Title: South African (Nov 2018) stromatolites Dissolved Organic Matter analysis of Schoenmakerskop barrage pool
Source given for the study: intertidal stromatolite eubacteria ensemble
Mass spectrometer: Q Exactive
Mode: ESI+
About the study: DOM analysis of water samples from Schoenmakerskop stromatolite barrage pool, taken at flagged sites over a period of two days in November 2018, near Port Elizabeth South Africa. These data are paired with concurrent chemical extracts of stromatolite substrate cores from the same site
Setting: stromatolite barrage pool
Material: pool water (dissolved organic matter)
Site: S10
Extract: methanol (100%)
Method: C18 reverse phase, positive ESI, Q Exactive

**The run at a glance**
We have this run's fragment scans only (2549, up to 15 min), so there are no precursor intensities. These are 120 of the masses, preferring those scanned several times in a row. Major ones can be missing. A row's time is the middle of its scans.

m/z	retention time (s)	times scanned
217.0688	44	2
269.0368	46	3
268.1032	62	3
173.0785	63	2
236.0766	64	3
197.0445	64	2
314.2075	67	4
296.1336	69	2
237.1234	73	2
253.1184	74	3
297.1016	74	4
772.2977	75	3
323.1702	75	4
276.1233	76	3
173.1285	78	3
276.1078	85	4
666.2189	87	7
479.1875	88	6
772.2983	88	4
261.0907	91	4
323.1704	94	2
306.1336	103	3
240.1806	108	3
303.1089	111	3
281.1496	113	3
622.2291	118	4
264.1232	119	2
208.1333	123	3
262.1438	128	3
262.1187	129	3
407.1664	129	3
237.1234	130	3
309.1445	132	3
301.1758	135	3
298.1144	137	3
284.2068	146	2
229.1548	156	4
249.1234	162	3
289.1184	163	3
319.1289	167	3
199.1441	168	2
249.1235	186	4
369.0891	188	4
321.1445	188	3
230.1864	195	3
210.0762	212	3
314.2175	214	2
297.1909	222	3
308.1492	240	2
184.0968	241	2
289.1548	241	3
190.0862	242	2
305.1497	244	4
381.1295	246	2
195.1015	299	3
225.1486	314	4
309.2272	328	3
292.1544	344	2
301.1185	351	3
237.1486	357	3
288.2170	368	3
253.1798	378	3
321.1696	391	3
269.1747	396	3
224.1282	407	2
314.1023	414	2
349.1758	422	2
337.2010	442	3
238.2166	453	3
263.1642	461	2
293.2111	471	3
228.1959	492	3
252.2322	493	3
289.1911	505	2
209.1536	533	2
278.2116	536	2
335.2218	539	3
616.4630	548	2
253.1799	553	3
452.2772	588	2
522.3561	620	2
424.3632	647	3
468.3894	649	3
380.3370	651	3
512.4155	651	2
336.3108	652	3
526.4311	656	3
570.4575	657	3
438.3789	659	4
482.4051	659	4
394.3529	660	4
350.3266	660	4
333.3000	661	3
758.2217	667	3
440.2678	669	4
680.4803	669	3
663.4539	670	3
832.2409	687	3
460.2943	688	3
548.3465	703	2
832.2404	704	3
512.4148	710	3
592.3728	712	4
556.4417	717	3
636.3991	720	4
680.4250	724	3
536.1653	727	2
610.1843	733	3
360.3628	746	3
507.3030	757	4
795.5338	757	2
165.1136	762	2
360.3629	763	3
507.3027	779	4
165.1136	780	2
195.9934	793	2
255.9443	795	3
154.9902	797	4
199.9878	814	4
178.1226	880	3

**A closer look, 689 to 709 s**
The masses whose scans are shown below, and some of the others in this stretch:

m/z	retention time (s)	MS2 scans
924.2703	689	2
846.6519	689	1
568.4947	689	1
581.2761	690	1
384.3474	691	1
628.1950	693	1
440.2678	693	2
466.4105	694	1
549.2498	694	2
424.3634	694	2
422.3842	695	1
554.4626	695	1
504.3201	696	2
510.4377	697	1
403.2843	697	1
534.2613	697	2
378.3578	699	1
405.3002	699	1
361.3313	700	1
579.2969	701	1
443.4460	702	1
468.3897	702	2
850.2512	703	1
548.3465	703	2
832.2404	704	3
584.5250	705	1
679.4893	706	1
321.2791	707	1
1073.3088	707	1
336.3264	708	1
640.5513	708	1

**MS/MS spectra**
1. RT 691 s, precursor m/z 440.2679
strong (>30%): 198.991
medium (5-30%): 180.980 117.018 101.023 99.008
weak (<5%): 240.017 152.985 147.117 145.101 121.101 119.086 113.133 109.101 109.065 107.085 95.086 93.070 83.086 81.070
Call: Tentatively Docusate, CCCCC(CC)COC(=O)CC(C(=O)OCC(CC)CCCC)S(=O)(=O)O (C20H38O7S, [M+NH4]+). Likely class: Fatty Acyls.
Peak assignments: 99.008: C4H3O3+ | 101.023: C4H5O3+ | 113.133: C8H17+ | 117.018: C4H5O4+ | 180.980: C4H5O6S+ | 198.991: C4H7O7S+
Structure candidates for C20H38O7S [M+NH4]+, most likely first: Docusate, CCCCC(CC)COC(=O)CC(C(=O)OCC(CC)CCCC)S(=O)(=O)O, p=0.65 | 1,4-di(octan-3-yloxy)-1,4-dioxobutane-2-sulfonic acid, CCCCCC(CC)OC(=O)CC(C(=O)OC(CC)CCCCC)S(=O)(=O)O, p=0.04 | 1,4-dioctoxy-1,4-dioxobutane-2-sulfonic acid, CCCCCCCCOC(=O)CC(C(=O)OCCCCCCCC)S(=O)(=O)O, p=0.03 | other, p=0.28

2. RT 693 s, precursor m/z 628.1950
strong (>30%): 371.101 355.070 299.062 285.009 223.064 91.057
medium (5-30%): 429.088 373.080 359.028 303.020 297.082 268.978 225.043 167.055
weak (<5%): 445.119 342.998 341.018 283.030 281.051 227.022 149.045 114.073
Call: Reads as siloxane background ion.

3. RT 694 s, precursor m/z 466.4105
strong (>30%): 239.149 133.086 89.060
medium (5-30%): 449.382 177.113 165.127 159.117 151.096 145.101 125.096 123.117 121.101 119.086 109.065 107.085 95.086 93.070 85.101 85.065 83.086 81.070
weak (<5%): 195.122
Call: C25H56NO6+; most likely C25H52O6 as [M+NH4]+. No structure assigned. Likely class: Organooxygen compounds.
Peak assignments: 81.070: C6H9+ | 83.086: C6H11+ | 85.065: C5H9O+ | 85.101: C6H13+ | 93.070: C7H9+ | 95.086: C7H11+ | 107.085: C8H11+ | 109.065: C7H9O+ | 119.086: C9H11+ | 123.117: C9H15+ | 125.096: C8H13O+ | 145.101: C11H13+ | 151.096: C6H15O4+ | 159.117: C12H15+ | 165.127: C11H17O+ | 195.122: C8H19O5+ | 239.149: C10H23O6+
Structure candidates for C25H52O6 [M+NH4]+, most likely first: CCCCCCCCCCCCCCCOCCOCCOCCOCCOCCO, p=0.53 | other, p=0.47

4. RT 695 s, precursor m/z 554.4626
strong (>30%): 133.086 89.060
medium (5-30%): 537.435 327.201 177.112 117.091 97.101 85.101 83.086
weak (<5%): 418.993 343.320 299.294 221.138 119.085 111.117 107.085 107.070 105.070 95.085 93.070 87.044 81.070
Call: C29H64NO8+; most likely C29H60O8 as [M+NH4]+. No structure assigned. Likely class: Organooxygen compounds.
Peak assignments: 83.086: C6H11+ | 85.101: C6H13+ | 97.101: C7H13+ | 117.091: C6H13O2+ | 299.294: C19H39O2+ | 327.201: C14H31O8+ | 537.435: C29H61O8+ (loss of NH3)
Structure candidates for C29H60O8 [M+NH4]+, most likely first: CCCCCCCCCCCCCCCOCCOCCOCCOCCOCCOCCOCCO, p=0.48 | other, p=0.52

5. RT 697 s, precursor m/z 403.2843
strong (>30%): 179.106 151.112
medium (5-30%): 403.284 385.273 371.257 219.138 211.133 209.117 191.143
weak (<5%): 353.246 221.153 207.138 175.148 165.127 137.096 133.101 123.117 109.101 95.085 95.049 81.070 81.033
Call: The ion is C25H39O4+.
Peak assignments: 81.033: C5H5O+ | 95.085: C7H11+ | 109.101: C8H13+ | 151.112: C10H15O+ | 165.127: C11H17O+ | 179.106: C11H15O2+ | 191.143: C13H19O+ | 207.138: C13H19O2+ | 209.117: C12H17O3+ | 211.133: C12H19O3+ | 219.138: C14H19O2+ | 371.257: C24H35O3+ (loss of CH4O) | 385.273: C25H37O3+ (loss of H2O) | 403.284: C25H39O4+ precursor

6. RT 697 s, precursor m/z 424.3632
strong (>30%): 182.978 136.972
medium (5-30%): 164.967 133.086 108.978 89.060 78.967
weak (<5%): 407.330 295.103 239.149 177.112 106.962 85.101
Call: The ion is C22H50NO6+. Some main peaks are unassigned, so the spectrum may be mixed.

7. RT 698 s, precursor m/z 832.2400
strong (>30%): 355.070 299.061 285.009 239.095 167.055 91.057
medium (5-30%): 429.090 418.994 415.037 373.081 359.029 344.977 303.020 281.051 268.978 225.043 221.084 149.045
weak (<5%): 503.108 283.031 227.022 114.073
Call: Reads as siloxane background ion.

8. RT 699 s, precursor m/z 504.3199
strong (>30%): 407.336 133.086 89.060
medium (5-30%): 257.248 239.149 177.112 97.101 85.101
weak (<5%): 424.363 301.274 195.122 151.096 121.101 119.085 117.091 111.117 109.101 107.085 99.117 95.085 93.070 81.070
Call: Likely C12-alkyl-5-ethoxy-sulfate, CCCCCCCCCCCCOCCOCCOCCOCCOCCOS(=O)(=O)O or a close isomer (C22H46O9S, [M+NH4]+). Likely class: Organic sulfuric acids and derivatives.
Peak assignments: 85.101: C6H13+ | 89.060: C4H9O2+ | 97.101: C7H13+ | 133.086: C6H13O3+ | 151.096: C6H15O4+ | 177.112: C8H17O4+ | 239.149: C10H23O6+ | 257.248: C16H33O2+ | 407.336: C22H47O6+ (loss of H3NO3S)

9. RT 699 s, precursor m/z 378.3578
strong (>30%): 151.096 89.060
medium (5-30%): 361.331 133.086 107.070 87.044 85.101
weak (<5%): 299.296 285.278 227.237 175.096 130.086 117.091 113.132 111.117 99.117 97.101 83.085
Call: Tentatively 2-[2-(2-pentadecoxyethoxy)ethoxy]ethanol, CCCCCCCCCCCCCCCOCCOCCOCCO or a related isomer (C21H44O4, [M+NH4]+). Likely class: Organooxygen compounds.
Peak assignments: 85.101: C6H13+ | 87.044: C4H7O2+ | 107.070: C4H11O3+ | 151.096: C6H15O4+ | 361.331: C21H45O4+ (loss of NH3)

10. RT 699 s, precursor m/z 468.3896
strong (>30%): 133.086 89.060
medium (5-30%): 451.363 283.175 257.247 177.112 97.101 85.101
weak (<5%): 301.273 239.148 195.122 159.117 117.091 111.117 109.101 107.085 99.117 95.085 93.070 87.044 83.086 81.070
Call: C24H54NO7+; most likely C24H50O7 as [M+NH4]+. No structure assigned. Likely class: Organooxygen compounds.
Peak assignments: 85.101: C6H13+ | 97.101: C7H13+ | 257.247: C16H33O2+ | 283.175: C12H27O7+ | 451.363: C24H51O7+ (loss of NH3)
Structure candidates for C24H50O7 [M+NH4]+, most likely first: Hexaethylene glycol monododecyl ether, CCCCCCCCCCCCOCCOCCOCCOCCOCCOCCO, p=0.20 | CCCCCCCCCCC(C)OCCOCCOCCOCCOCCOCCO (in silico), p=0.05 | other, p=0.75

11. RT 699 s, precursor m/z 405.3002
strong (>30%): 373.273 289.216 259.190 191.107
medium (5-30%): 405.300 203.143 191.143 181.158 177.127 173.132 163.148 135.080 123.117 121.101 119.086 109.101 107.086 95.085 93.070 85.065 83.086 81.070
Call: The ion is C25H41O4+.
Peak assignments: 81.070: C6H9+ | 83.086: C6H11+ | 85.065: C5H9O+ | 93.070: C7H9+ | 95.085: C7H11+ | 107.086: C8H11+ | 109.101: C8H13+ | 119.086: C9H11+ | 123.117: C9H15+ | 135.080: C9H11O+ | 163.148: C12H19+ | 173.132: C13H17+ | 177.127: C12H17O+ | 181.158: C12H21O+ | 191.107: C12H15O2+ | 191.143: C13H19O+ | 203.143: C14H19O+ | 259.190: C14H27O4+ | 289.216: C19H29O2+ | 373.273: C24H37O3+ (loss of CH4O) | 405.300: C25H41O4+ precursor

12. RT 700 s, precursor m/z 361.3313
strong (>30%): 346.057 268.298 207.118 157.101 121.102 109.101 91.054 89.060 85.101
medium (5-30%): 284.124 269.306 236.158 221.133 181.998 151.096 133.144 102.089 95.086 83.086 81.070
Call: Comes out with scan 9, and together they fit one molecule, C21H44O4, as [M+NH4]+ there and [M+H]+ here. That would make the ion C21H45O4+.
Peak assignments: 81.070: C6H9+ | 83.086: C6H11+ | 85.101: C6H13+ | 91.054: C7H7+ | 95.086: C7H11+ | 109.101: C8H13+ | 151.096: C6H15O4+
Structure candidates for C21H44O4 [M+H]+, most likely first: 2-[2-(2-pentadecoxyethoxy)ethoxy]ethanol, CCCCCCCCCCCCCCCOCCOCCOCCO, p=0.17 | 2-[2-[2-(2-methyltetradecan-3-yloxy)ethoxy]ethoxy]ethanol, CCCCCCCCCCCC(OCCOCCOCCO)C(C)C, p=0.05 | 1-hydroperoxyperoxy-12,12-dipropylpentadecane, CCCC(CCC)(CCC)CCCCCCCCCCCOOOO, p=0.03 | other, p=0.75

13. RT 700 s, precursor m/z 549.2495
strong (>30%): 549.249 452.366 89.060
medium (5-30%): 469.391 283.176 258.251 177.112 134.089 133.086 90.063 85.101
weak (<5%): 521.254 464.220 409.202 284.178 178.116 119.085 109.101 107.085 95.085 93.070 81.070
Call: C33H33N4O4+; most likely C33H32N4O4 as [M+H]+. No structure assigned. Likely class: Tetrapyrroles and derivatives. A better scan would help confirm this.
Peak assignments: 81.070: C6H9+ | 85.101: C6H13+ | 93.070: C7H9+ | 95.085: C7H11+ | 107.085: C8H11+ | 109.101: C8H13+ | 119.085: C9H11+ | 283.176: C13H23N4O3+ | 409.202: C26H25N4O+ | 521.254: C32H33N4O3+ (loss of CO) | 549.249: C33H33N4O4+ precursor
Structure candidates for C33H32N4O4 [M+H]+, most likely first: C=Cc1c(C)c2cc3nc4c5c6nc(cc7[nH]c(cc1[nH]2)c(C)c7CC)C(C)=C6C(=O)OC5(O)C(=O)CCC4C3C, p=0.15 | C=Cc1c(C)c2cc3nc(c4c5[nH]c(cc6nc(cc1[nH]2)C(C)=C6CC)c(C)c5C(=O)OC4=O)C(CCC=O)C3C (in silico), p=0.06 | other, p=0.79

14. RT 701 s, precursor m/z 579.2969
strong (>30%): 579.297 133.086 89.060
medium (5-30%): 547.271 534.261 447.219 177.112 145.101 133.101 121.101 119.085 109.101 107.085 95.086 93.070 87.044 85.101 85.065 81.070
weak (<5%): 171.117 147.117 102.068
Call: Mass differences fit CH4O to 547.271. Fragments with one fitting formula: 171.117 C13H15+, 147.117 C11H15+, 145.101 C11H13+, 133.101 C10H13+, 133.086 C6H13O3+, 119.085 C9H11+, 109.101 C8H13+, 107.085 C8H11+, 95.086 C7H11+, 93.070 C7H9+, 89.060 C4H9O2+, 87.044 C4H7O2+, 85.101 C6H13+, 85.065 C5H9O+, 81.070 C6H9+. Often a marker: 133.086 (polyethylene glycol unit), 89.060 (polyethylene glycol unit); isomers are possible. Formula: undetermined. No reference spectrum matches.

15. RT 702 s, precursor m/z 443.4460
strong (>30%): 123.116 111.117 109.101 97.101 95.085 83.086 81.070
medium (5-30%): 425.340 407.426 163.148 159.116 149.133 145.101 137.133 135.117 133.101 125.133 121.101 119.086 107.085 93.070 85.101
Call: C28H59O3+; most likely C28H58O3 as [M+H]+. No structure assigned.
Peak assignments: 81.070: C6H9+ | 83.086: C6H11+ | 85.101: C6H13+ | 93.070: C7H9+ | 95.085: C7H11+ | 97.101: C7H13+ | 107.085: C8H11+ | 109.101: C8H13+ | 111.117: C8H15+ | 123.116: C9H15+ | 125.133: C9H17+ | 135.117: C10H15+ | 137.133: C10H17+ | 149.133: C11H17+ | 163.148: C12H19+
Structure candidates for C28H58O3 [M+H]+, most likely first: octacosane-1,10,28-triol, OCCCCCCCCCCCCCCCCCCC(O)CCCCCCCCCO, p=0.17 | octacosane-1,3,27-triol, CC(O)CCCCCCCCCCCCCCCCCCCCCCCC(O)CCO, p=0.06 | other, p=0.77

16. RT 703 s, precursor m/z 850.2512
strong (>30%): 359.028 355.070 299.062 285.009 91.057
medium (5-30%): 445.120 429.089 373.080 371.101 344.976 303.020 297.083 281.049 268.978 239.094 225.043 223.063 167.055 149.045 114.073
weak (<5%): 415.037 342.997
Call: Reads as siloxane background ion.

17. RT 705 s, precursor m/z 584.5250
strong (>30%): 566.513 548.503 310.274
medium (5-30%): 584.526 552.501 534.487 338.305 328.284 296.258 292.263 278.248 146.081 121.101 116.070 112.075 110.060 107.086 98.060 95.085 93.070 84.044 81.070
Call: Likely the lipid Cer 35:1;O4 (C35H69NO5, [M+H]+).
Peak assignments: 81.070: C6H9+ | 84.044: C4H6NO+ | 93.070: C7H9+ | 95.085: C7H11+ | 98.060: C5H8NO+ | 107.086: C8H11+ | 110.060: C6H8NO+ | 112.075: C6H10NO+ | 116.070: C5H10NO2+ | 146.081: C6H12NO3+ | 278.248: C18H32NO+ | 292.263: C19H34NO+ | 296.258: C18H34NO2+ | 310.274: C19H36NO2+ | 328.284: C19H38NO3+ | 338.305: C21H40NO2+ | 534.487: C34H64NO3+ | 548.503: C35H66NO3+ (loss of 2 H2O) | 566.513: C35H68NO4+ (loss of H2O) | 584.526: C35H70NO5+ precursor

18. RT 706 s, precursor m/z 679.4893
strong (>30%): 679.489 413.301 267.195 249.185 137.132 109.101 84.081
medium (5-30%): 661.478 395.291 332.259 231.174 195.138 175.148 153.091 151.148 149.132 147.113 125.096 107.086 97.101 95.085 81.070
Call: Tentative composition C38H67N2O8+.
Peak assignments: 81.070: C6H9+ | 84.081: C5H10N+ | 95.085: C7H11+ | 97.101: C7H13+ | 107.086: C8H11+ | 109.101: C8H13+ | 125.096: C8H13O+ | 137.132: C10H17+ | 147.113: C6H15N2O2+ | 149.132: C11H17+ | 151.148: C11H19+ | 153.091: C9H13O2+ | 175.148: C13H19+ | 195.138: C12H19O2+ | 231.174: C16H23O+ | 249.185: C16H25O2+ | 267.195: C16H27O3+ | 332.259: C21H34NO2+ | 395.291: C22H39N2O4+ | 413.301: C22H41N2O5+ | 661.478: C38H65N2O7+ (loss of H2O) | 679.489: C38H67N2O8+ precursor

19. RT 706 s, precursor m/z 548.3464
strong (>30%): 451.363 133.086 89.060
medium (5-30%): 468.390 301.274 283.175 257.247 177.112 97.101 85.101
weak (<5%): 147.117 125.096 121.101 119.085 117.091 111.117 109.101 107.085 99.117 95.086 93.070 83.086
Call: Tentatively CCCCCCCCCCCCOCCOCCOCCOCCOCCOCCOS(=O)(=O)O or a related isomer (C24H50O10S, [M+NH4]+). Likely class: Organic sulfuric acids and derivatives.
Peak assignments: 85.101: C6H13+ | 89.060: C4H9O2+ | 95.086: C7H11+ | 97.101: C7H13+ | 117.091: C6H13O2+ | 133.086: C6H13O3+ | 177.112: C8H17O4+ | 257.247: C16H33O2+ | 283.175: C12H27O7+ | 301.274: C18H37O3+ | 451.363: C24H51O7+ (loss of H3NO3S)

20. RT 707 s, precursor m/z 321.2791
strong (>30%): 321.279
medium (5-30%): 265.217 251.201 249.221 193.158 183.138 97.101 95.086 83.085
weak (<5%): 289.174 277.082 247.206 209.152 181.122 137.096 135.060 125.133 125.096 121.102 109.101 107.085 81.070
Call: C21H37O2+; most likely C21H36O2 as [M+H]+. No structure assigned.
Peak assignments: 81.070: C6H9+ | 83.085: C6H11+ | 95.086: C7H11+ | 97.101: C7H13+ | 107.085: C8H11+ | 109.101: C8H13+ | 125.096: C8H13O+ | 125.133: C9H17+ | 137.096: C9H13O+ | 181.122: C11H17O2+ | 183.138: C11H19O2+ | 193.158: C13H21O+ | 247.206: C17H27O+ (loss of C4H10O) | 249.221: C17H29O+ (loss of C4H8O) | 251.201: C16H27O2+ (loss of C5H10) | 265.217: C17H29O2+ (loss of C4H8) | 321.279: C21H37O2+ precursor

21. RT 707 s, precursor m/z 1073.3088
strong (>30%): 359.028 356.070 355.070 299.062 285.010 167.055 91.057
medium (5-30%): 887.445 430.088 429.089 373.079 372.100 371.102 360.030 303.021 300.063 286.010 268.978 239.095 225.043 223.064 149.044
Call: Reads as siloxane background ion.

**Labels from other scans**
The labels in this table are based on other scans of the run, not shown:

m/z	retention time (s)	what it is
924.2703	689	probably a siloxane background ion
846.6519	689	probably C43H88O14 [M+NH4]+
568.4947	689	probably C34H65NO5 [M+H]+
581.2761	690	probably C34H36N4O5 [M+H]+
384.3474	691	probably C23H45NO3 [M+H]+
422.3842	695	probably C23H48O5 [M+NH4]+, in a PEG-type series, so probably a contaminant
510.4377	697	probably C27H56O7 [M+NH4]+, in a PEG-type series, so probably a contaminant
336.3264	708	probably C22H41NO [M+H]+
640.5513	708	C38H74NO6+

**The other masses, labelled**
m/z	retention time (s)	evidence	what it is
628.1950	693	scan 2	probably a siloxane background ion
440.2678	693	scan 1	tentatively Docusate, C20H38O7S [M+NH4]+, usually a lab contaminant
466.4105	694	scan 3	probably C25H52O6 [M+NH4]+, in a PEG-type series, so probably a contaminant
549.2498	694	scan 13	probably C33H32N4O4 [M+H]+
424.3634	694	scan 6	probably C22H50NO6+ (the spectrum may be mixed), in a PEG-type series, so probably a contaminant
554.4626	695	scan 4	probably C29H60O8 [M+NH4]+, in a PEG-type series, so probably a contaminant
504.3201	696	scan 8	likely C12-alkyl-5-ethoxy-sulfate or an isomer, C22H46O9S [M+NH4]+, usually a lab contaminant
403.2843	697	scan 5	C25H39O4+
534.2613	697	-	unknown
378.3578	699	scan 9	tentatively 2-[2-(2-pentadecoxyethoxy)ethoxy]ethanol or an isomer, C21H44O4 [M+NH4]+, usually a lab contaminant
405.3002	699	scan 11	C25H41O4+
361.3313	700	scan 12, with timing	probably [M+H]+ of the molecule that gives 378.3578 (tentatively 2-[2-(2-pentadecoxyethoxy)ethoxy]ethanol or an isomer), usually a lab contaminant
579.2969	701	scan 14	unknown
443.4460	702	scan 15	probably C28H58O3 [M+H]+
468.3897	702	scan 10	probably C24H50O7 [M+NH4]+, in a PEG-type series, so probably a contaminant
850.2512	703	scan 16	probably a siloxane background ion
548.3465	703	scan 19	tentatively CCCCCCCCCCCCOCCOCCOCCOCCOCCOCCOS(=O)(=O)O or an isomer, C24H50O10S [M+NH4]+, usually a lab contaminant
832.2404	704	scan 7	probably a siloxane background ion
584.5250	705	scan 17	likely Cer 35:1;O4, C35H69NO5 [M+H]+
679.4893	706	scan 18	tentatively C38H67N2O8+
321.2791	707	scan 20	probably C21H36O2 [M+H]+
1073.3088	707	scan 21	probably a siloxane background ion

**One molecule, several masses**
- At 699 s, 2 masses probably come from one molecule, tentatively 2-[2-(2-pentadecoxyethoxy)ethoxy]ethanol or an isomer (C21H44O4), usually a lab contaminant: 378.3578 [M+NH4]+ and 361.3313 [M+H]+.